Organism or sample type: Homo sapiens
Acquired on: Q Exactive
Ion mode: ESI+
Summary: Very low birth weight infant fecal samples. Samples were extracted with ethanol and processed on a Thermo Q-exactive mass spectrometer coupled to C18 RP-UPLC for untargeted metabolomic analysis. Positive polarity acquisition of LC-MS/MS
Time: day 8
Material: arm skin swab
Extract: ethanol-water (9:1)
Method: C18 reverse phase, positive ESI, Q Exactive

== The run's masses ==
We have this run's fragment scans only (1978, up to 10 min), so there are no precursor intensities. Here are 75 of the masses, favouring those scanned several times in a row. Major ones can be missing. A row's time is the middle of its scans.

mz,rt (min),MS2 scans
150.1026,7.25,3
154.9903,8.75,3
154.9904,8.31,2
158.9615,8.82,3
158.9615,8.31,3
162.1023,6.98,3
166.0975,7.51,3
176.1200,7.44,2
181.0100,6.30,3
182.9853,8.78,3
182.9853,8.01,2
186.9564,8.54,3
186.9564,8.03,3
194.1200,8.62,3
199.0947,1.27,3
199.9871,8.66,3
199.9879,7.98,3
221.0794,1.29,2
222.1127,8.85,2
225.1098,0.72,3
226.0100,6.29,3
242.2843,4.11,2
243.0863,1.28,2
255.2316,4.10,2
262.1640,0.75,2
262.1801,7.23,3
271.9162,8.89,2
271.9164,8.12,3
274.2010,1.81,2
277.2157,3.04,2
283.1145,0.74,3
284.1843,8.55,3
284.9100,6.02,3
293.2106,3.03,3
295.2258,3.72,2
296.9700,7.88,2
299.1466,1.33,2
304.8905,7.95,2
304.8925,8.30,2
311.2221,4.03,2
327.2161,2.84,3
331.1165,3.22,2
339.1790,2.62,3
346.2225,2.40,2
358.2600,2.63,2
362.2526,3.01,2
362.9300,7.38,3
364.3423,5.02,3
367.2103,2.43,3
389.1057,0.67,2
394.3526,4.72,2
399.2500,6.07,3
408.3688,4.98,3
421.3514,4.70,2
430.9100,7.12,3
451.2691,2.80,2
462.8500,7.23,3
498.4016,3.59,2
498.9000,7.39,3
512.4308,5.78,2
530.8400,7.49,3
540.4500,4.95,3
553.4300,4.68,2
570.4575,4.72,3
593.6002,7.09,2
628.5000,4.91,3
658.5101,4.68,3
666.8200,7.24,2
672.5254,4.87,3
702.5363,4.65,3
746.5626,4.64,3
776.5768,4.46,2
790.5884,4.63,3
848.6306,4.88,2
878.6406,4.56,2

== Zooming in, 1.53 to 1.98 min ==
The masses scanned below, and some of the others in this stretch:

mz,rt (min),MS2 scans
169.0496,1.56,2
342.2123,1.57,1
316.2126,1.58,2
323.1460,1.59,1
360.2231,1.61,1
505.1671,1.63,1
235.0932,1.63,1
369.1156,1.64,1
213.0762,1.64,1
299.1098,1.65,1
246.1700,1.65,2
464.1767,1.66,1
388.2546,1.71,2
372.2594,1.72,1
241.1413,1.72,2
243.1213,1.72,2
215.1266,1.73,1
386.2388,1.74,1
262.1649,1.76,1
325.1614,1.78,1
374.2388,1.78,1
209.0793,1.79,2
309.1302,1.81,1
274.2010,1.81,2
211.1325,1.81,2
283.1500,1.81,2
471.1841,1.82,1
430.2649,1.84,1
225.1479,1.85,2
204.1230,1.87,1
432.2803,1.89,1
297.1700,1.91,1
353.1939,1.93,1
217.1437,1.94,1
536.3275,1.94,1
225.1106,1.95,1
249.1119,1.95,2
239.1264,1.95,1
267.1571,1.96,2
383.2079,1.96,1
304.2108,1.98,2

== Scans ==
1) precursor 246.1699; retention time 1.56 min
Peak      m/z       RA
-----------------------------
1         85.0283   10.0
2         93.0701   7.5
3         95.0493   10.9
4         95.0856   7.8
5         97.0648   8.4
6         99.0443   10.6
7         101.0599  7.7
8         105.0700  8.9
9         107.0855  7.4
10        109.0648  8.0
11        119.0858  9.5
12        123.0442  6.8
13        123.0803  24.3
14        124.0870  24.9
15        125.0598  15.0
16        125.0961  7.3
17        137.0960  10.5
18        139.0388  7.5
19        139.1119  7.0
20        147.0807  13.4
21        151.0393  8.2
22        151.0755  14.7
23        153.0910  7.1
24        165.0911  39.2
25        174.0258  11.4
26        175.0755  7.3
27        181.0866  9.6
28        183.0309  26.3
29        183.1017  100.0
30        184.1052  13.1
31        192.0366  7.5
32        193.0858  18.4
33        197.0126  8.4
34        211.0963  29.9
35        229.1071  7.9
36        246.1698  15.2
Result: C12H24NO4+; most likely C12H20O4 as [M+NH4]+. No structure assigned. Estimated probability 0.77.
Annotated peaks: 246.1698: C12H24NO4+ precursor; 183.1017: C10H15O3+; 165.0911: C10H13O2+; 153.0910: C9H13O2+; 151.0755: C9H11O2+; 147.0807: C10H11O+; 139.1119: C9H15O+ (C3H9NO3 lost); 137.0960: C9H13O+; 125.0961: C8H13O+ (C4H11NO3 lost); 125.0598: C7H9O2+; 123.0803: C8H11O+; 123.0442: C7H7O2+; 119.0858: C9H11+; 109.0648: C7H9O+; 107.0855: C8H11+; 105.0700: C8H9+; 101.0599: C5H9O2+ (C7H15NO2 lost); 99.0443: C5H7O2+ (C7H17NO2 lost); 97.0648: C6H9O+ (C6H15NO3 lost); 95.0856: C7H11+ (C5H13NO4 lost); 95.0493: C6H7O+; 93.0701: C7H9+; 85.0283: C4H5O2+ (C8H19NO2 lost)

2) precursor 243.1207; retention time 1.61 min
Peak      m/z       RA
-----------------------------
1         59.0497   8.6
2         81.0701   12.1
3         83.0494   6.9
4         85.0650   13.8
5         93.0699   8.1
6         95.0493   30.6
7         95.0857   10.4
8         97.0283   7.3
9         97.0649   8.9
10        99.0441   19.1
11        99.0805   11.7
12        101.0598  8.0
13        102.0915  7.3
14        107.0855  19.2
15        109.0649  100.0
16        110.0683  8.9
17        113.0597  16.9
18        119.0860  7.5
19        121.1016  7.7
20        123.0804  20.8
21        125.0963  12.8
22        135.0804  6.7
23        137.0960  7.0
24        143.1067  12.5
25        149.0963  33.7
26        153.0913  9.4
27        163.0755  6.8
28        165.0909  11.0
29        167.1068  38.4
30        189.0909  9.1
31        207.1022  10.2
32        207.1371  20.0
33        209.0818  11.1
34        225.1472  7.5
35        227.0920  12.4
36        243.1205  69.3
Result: By mass alone: 119.0860 C9H11+, 107.0855 C8H11+, 93.0699 C7H9+, 81.0701 C6H9+, 59.0497 C3H7O+.

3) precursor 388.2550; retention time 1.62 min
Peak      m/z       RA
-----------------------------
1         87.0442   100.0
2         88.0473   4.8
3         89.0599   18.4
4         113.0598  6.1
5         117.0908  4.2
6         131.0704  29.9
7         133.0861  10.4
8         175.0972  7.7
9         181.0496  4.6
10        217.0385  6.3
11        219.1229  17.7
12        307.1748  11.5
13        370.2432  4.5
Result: Tentatively Octaethylene glycol, OCCOCCOCCOCCOCCOCCOCCOCCO (C16H34O9, [M+NH4]+). Estimated probability 0.64. Class: Organooxygen compounds.
Annotated peaks: 370.2432: C16H36NO8+ (H2O lost); 307.1748: C14H27O7+; 181.0496: C9H9O4+; 175.0972: C8H15O4+; 133.0861: C6H13O3+; 131.0704: C6H11O3+; 117.0908: C6H13O2+; 113.0598: C6H9O2+; 89.0599: C4H9O2+; 87.0442: C4H7O2+
Structure candidates for C16H34O9 [M+NH4]+, most likely first: Octaethylene glycol, OCCOCCOCCOCCOCCOCCOCCOCCO (0.64); other (0.36)

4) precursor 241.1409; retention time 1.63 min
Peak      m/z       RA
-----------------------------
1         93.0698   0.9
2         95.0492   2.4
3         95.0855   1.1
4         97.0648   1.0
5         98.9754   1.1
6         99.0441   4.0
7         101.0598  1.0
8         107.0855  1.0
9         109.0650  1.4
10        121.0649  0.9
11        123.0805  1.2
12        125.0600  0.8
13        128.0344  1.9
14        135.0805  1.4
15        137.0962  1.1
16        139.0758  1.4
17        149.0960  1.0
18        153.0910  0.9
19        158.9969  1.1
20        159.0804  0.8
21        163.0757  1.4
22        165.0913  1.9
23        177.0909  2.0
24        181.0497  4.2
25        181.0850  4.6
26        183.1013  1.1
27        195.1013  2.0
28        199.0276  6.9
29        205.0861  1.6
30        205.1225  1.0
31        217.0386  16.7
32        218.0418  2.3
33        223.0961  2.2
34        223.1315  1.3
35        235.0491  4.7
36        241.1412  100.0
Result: Best ion formula, uncertain: C11H22NaO4+. This ion alone may not settle the call.

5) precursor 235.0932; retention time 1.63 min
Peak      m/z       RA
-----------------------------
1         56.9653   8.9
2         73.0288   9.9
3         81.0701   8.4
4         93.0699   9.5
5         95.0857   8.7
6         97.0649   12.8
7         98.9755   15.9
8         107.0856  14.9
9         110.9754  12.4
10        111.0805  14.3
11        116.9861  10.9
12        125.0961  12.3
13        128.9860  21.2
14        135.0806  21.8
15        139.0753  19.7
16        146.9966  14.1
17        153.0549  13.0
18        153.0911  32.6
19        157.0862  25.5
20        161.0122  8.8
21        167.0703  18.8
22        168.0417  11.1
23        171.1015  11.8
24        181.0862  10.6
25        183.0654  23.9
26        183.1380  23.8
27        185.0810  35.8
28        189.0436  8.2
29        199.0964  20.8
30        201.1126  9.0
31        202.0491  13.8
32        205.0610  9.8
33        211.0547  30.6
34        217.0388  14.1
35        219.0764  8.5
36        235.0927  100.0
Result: Best ion formula, uncertain: C11H16NaO4+. Estimated probability 0.56.
Annotated peaks: 235.0927: C11H16NaO4+ precursor; 199.0964: C10H15O4+ (CHNa lost); 185.0810: C9H13O4+ (C2H3Na lost); 183.0654: C9H11O4+ (C2H5Na lost); 181.0862: C10H13O3+ (CH3NaO lost); 171.1015: C9H15O3+ (C2HNaO lost); 167.0703: C9H11O3+ (C2H5NaO lost); 157.0862: C8H13O3+ (C3H3NaO lost); 153.0911: C9H13O2+ (C2H3NaO2 lost); 153.0549: C8H9O3+ (C3H7NaO lost); 139.0753: C8H11O2+ (C3H5NaO2 lost); 135.0806: C9H11O+ (C2H5NaO3 lost); 125.0961: C8H13O+ (C3H3NaO3 lost); 111.0805: C7H11O+ (C4H5NaO3 lost); 107.0856: C8H11+ (C3H5NaO4 lost); 97.0649: C6H9O+ (C5H7NaO3 lost); 95.0857: C7H11+ (C4H5NaO4 lost); 93.0699: C7H9+ (C4H7NaO4 lost); 81.0701: C6H9+ (C5H7NaO4 lost); 73.0288: C3H5O2+ (C8H11NaO2 lost)

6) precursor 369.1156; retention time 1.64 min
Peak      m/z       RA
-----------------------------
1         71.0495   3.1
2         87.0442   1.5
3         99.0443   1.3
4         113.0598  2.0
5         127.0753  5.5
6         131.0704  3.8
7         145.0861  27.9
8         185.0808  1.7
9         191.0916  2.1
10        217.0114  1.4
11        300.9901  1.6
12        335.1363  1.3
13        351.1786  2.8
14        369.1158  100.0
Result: C15H22NaO9+; most likely C15H22O9 as [M+Na]+. No structure assigned. A better scan would help confirm this. Estimated probability 0.72.
Annotated peaks: 369.1158: C15H22NaO9+ precursor; 191.0916: C8H15O5+ (C7H7NaO4 lost); 185.0808: C9H13O4+ (C6H9NaO5 lost); 145.0861: C7H13O3+; 131.0704: C6H11O3+; 127.0753: C7H11O2+; 113.0598: C6H9O2+; 99.0443: C5H7O2+; 87.0442: C4H7O2+; 71.0495: C4H7O+

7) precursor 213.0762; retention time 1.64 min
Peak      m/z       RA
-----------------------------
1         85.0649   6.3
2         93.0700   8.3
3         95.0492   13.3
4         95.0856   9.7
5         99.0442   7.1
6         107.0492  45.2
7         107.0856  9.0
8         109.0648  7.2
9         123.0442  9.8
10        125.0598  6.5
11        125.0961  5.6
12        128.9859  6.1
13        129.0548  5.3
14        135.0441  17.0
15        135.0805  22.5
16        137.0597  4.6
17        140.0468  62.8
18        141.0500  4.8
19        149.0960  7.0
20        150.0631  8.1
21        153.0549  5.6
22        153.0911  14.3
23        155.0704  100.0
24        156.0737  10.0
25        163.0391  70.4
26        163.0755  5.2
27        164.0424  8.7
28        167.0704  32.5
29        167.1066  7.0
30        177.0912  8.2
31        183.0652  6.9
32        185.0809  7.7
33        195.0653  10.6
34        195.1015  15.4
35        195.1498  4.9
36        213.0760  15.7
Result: Tentatively Danielone, COc1cc(C(=O)CO)cc(OC)c1O (C10H12O5, [M+H]+). Estimated probability 0.66.
Annotated peaks: 213.0760: C10H13O5+ precursor; 195.0653: C10H11O4+ (H2O lost); 185.0809: C9H13O4+ (CO lost); 183.0652: C9H11O4+ (CH2O lost); 167.0704: C9H11O3+ (CH2O2 lost); 163.0391: C9H7O3+; 155.0704: C8H11O3+ (C2H2O2 lost); 153.0549: C8H9O3+ (C2H4O2 lost); 140.0468: C7H8O3+•; 137.0597: C8H9O2+ (C2H4O3 lost); 135.0805: C9H11O+ (CH2O4 lost); 135.0441: C8H7O2+ (C2H6O3 lost); 129.0548: C6H9O3+ (C4H4O2 lost); 125.0961: C8H13O+ (C2O4 lost); 125.0598: C7H9O2+ (C3H4O3 lost); 123.0442: C7H7O2+ (C3H6O3 lost); 109.0648: C7H9O+ (C3H4O4 lost); 107.0856: C8H11+ (C2H2O5 lost); 107.0492: C7H7O+ (C3H6O4 lost); 99.0442: C5H7O2+ (C5H6O3 lost); 95.0856: C7H11+ (C3H2O5 lost); 95.0492: C6H7O+ (C4H6O4 lost); 93.0700: C7H9+ (C3H4O5 lost); 85.0649: C5H9O+ (C5H4O4 lost)
Structure candidates for C10H12O5 [M+H]+, most likely first: Danielone, COc1cc(C(=O)CO)cc(OC)c1O (0.66); other (0.34)

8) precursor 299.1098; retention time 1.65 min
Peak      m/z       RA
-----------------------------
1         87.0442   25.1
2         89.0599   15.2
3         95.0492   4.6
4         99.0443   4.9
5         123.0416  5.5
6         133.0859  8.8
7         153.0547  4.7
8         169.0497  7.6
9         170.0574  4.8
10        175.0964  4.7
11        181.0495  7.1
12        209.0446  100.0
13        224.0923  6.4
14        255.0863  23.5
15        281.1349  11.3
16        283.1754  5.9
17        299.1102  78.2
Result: Tentative formulas, best first: C12H20NaO7+, score 0.23. By mass alone: 89.0599 C4H9O2+, 87.0442 C4H7O2+.

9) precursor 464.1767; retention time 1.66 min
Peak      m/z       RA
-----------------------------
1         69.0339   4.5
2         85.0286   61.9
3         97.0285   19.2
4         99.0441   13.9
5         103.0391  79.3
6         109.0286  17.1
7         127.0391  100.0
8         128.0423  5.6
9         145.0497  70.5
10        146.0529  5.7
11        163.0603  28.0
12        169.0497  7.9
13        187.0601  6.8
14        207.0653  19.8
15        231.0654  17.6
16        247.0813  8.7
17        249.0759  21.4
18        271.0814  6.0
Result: [M+NH4]+ of C19H26O12; a weak lead is COc1cc(OC2OC(COC(=O)CC(C)(O)CC(=O)O)C(O)C(O)C2O)ccc1O or something close to it. Estimated probability 0.51.
Annotated peaks: 271.0814: C12H15O7+ (C7H15NO5 lost); 249.0759: C13H13O5+; 247.0813: C10H15O7+; 231.0654: C13H11O4+; 207.0653: C11H11O4+; 187.0601: C8H11O5+; 169.0497: C8H9O4+; 163.0603: C6H11O5+; 145.0497: C6H9O4+; 127.0391: C6H7O3+; 109.0286: C6H5O2+; 103.0391: C4H7O3+; 99.0441: C5H7O2+; 97.0285: C5H5O2+; 85.0286: C4H5O2+; 69.0339: C4H5O+
Structure candidates for C19H26O12 [M+NH4]+, most likely first: COc1cc(OC2OC(COC(=O)CC(C)(O)CC(=O)O)C(O)C(O)C2O)ccc1O (0.28); other (0.72)

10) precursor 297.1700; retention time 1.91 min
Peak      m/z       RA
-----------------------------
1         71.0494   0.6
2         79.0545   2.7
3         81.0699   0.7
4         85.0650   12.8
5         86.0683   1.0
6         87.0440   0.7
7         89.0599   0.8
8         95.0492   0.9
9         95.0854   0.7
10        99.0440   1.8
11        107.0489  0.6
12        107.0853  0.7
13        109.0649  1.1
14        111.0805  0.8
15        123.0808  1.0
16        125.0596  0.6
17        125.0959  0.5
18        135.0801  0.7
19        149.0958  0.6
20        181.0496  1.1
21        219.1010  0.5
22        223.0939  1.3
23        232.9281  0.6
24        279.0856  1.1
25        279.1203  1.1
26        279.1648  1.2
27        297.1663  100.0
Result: Tentative formulas, best first: C16H25O5+, score 0.28. By mass alone: 123.0808 C8H11O+, 107.0853 C8H11+, 95.0854 C7H11+, 89.0599 C4H9O2+, 87.0440 C4H7O2+, 81.0699 C6H9+, 79.0545 C6H7+.

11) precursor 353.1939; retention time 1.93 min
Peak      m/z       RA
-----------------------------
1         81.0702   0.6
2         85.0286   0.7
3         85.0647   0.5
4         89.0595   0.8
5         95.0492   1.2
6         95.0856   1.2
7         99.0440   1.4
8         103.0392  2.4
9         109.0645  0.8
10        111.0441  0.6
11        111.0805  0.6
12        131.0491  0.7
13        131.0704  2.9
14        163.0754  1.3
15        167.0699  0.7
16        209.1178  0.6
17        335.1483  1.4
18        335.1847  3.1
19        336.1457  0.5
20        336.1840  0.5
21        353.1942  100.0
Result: Best ion formula, uncertain: C17H30NaO6+. A better scan would help confirm this. Estimated probability 0.81.
Annotated peaks: 353.1942: C17H30NaO6+ precursor; 335.1847: C17H28NaO5+ (H2O lost); 209.1178: C12H17O3+; 167.0699: C9H11O3+; 163.0754: C10H11O2+; 131.0704: C6H11O3+; 131.0491: C9H7O+; 111.0805: C7H11O+; 111.0441: C6H7O2+; 109.0645: C7H9O+; 103.0392: C4H7O3+; 99.0440: C5H7O2+; 95.0856: C7H11+; 95.0492: C6H7O+; 89.0595: C4H9O2+; 85.0647: C5H9O+; 85.0286: C4H5O2+; 81.0702: C6H9+

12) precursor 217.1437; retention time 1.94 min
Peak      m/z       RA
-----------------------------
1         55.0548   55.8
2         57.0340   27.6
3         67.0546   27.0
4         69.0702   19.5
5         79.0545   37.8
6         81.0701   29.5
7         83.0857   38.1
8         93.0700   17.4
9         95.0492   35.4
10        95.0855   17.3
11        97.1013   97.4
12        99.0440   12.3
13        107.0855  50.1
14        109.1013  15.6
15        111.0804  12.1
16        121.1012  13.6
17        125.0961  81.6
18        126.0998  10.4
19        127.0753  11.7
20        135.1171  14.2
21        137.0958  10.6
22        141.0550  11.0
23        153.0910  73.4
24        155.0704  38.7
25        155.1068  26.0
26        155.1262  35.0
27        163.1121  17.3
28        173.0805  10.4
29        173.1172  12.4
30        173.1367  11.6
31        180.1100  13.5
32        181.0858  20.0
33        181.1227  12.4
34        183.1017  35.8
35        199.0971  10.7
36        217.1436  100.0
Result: A weak lead: MG 8:1, C11H20O4, [M+H]+. Estimated probability 0.53.
Annotated peaks: 217.1436: C11H21O4+ precursor; 183.1017: C10H15O3+; 181.1227: C11H17O2+ (2 H2O lost); 173.1172: C9H17O3+ (C2H4O lost); 173.0805: C8H13O4+ (C3H8 lost); 163.1121: C11H15O+ (3 H2O lost); 155.1068: C9H15O2+ (C2H6O2 lost); 155.0704: C8H11O3+; 153.0910: C9H13O2+; 137.0958: C9H13O+; 135.1171: C10H15+; 127.0753: C7H11O2+ (C4H10O2 lost); 125.0961: C8H13O+ (C3H8O3 lost); 121.1012: C9H13+; 111.0804: C7H11O+ (C4H10O3 lost); 109.1013: C8H13+ (C3H8O4 lost); 107.0855: C8H11+; 99.0440: C5H7O2+ (C6H14O2 lost); 97.1013: C7H13+ (C4H8O4 lost); 95.0855: C7H11+ (C4H10O4 lost); 95.0492: C6H7O+; 93.0700: C7H9+; 83.0857: C6H11+ (C5H10O4 lost); 81.0701: C6H9+ (C5H12O4 lost); 79.0545: C6H7+; 69.0702: C5H9+ (C6H12O4 lost); 67.0546: C5H7+ (C6H14O4 lost); 57.0340: C3H5O+ (C8H16O3 lost); 55.0548: C4H7+ (C7H14O4 lost)

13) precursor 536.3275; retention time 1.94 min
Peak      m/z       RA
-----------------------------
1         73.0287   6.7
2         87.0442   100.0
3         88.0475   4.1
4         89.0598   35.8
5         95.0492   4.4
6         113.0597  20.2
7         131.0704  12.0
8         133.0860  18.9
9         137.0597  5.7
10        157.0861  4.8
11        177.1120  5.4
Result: C22H50NO13+; most likely C22H46O13 as [M+NH4]+. No structure assigned. Estimated probability 0.83.
Annotated peaks: 177.1120: C8H17O4+; 157.0861: C8H13O3+; 137.0597: C8H9O2+; 133.0860: C6H13O3+; 131.0704: C6H11O3+; 113.0597: C6H9O2+; 95.0492: C6H7O+; 89.0598: C4H9O2+; 87.0442: C4H7O2+; 73.0287: C3H5O2+

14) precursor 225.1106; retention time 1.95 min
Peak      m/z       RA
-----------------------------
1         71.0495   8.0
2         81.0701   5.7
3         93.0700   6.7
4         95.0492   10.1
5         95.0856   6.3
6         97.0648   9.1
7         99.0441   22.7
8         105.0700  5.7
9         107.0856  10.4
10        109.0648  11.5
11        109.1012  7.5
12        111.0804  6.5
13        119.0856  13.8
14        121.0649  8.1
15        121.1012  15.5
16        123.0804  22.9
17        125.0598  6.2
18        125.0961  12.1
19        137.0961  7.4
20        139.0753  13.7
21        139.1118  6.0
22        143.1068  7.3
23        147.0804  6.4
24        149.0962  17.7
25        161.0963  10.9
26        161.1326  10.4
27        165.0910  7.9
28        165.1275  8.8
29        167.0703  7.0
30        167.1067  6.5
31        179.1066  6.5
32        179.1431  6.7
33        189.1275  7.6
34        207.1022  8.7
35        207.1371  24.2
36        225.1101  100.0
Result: By mass alone: 121.1012 C9H13+, 119.0856 C9H11+, 109.1012 C8H13+, 107.0856 C8H11+, 105.0700 C8H9+, 95.0856 C7H11+, 93.0700 C7H9+, 81.0701 C6H9+, 71.0495 C4H7O+.

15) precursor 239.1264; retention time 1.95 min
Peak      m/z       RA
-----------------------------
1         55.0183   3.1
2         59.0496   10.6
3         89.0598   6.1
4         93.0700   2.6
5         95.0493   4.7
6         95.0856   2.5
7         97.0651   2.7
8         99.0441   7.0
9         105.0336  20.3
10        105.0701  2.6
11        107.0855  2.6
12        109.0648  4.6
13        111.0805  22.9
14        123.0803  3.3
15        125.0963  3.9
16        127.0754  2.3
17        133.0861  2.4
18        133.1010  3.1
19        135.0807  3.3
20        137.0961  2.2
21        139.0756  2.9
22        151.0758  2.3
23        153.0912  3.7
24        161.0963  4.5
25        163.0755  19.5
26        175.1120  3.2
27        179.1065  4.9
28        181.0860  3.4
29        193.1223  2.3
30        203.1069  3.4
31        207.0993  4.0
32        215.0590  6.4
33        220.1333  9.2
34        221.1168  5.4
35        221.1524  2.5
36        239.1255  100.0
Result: Tentative formulas, best first: C13H19O4+, score 0.76. Top candidate: [M+H]+ of C13H18O4. Assuming C13H19O4+: fragments: 221.1168 C13H17O3+, 203.1069 C13H15O2+, 193.1223 C12H17O2+, 181.0860 C10H13O3+, 179.1065 C11H15O2+, 175.1120 C12H15O+, 163.0755 C10H11O2+, 161.0963 C11H13O+, 153.0912 C9H13O2+, 151.0758 C9H11O2+, 139.0756 C8H11O2+, 137.0961 C9H13O+, 135.0807 C9H11O+, 133.1010 C10H13+, 133.0861 C6H13O3+, 127.0754 C7H11O2+, 125.0963 C8H13O+, 123.0803 C8H11O+, 111.0805 C7H11O+, 109.0648 C7H9O+, 107.0855 C8H11+, 105.0701 C8H9+, 105.0336 C7H5O+, 99.0441 C5H7O2+, 97.0651 C6H9O+, 95.0856 C7H11+, 95.0493 C6H7O+, 93.0700 C7H9+, 89.0598 C4H9O2+, 59.0496 C3H7O+, 55.0183 C3H3O+. Precursor loses H2O to 221.1168, CH4O to 207.0993, C2H4O2 to 179.1065.

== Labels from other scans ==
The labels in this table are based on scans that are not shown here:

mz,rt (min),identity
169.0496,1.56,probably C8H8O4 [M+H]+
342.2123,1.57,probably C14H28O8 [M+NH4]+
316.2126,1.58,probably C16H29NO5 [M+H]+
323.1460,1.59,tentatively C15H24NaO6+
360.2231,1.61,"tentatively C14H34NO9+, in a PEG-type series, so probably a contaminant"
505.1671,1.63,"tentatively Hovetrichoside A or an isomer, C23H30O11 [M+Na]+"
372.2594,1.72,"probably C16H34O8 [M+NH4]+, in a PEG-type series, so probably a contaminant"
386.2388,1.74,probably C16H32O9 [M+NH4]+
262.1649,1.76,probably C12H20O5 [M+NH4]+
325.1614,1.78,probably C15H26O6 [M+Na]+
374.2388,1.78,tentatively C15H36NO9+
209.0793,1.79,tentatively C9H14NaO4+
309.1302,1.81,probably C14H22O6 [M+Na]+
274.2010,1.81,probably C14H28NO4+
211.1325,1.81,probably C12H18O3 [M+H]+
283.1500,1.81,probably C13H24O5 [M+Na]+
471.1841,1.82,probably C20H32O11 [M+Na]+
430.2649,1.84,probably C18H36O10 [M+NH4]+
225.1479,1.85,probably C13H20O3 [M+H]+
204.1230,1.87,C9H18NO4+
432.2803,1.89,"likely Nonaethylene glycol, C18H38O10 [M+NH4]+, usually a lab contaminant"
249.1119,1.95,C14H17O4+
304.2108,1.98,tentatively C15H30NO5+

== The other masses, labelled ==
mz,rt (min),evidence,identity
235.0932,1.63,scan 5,tentatively C11H16NaO4+
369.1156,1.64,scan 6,probably C15H22O9 [M+Na]+
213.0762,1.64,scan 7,"tentatively Danielone, C10H12O5 [M+H]+"
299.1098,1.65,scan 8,unknown
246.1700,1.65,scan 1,probably C12H20O4 [M+NH4]+
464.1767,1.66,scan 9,"tentatively COc1cc(OC2OC(COC(=O)CC(C)(O)CC(=O)O)C(O)C(O)C2O)ccc1O or an isomer, C19H26O12 [M+NH4]+"
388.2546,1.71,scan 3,"tentatively Octaethylene glycol, C16H34O9 [M+NH4]+, usually a lab contaminant"
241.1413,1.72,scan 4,tentatively C11H22NaO4+
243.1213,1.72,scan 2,unknown
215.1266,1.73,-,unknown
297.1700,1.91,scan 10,unknown
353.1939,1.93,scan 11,tentatively C17H30NaO6+
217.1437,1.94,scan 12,"tentatively MG 8:1, C11H20O4 [M+H]+"
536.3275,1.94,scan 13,"probably C22H46O13 [M+NH4]+, in a PEG-type series, so probably a contaminant"
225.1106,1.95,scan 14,unknown
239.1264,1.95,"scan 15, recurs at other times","unknown (perhaps background, or a peak's tail)"
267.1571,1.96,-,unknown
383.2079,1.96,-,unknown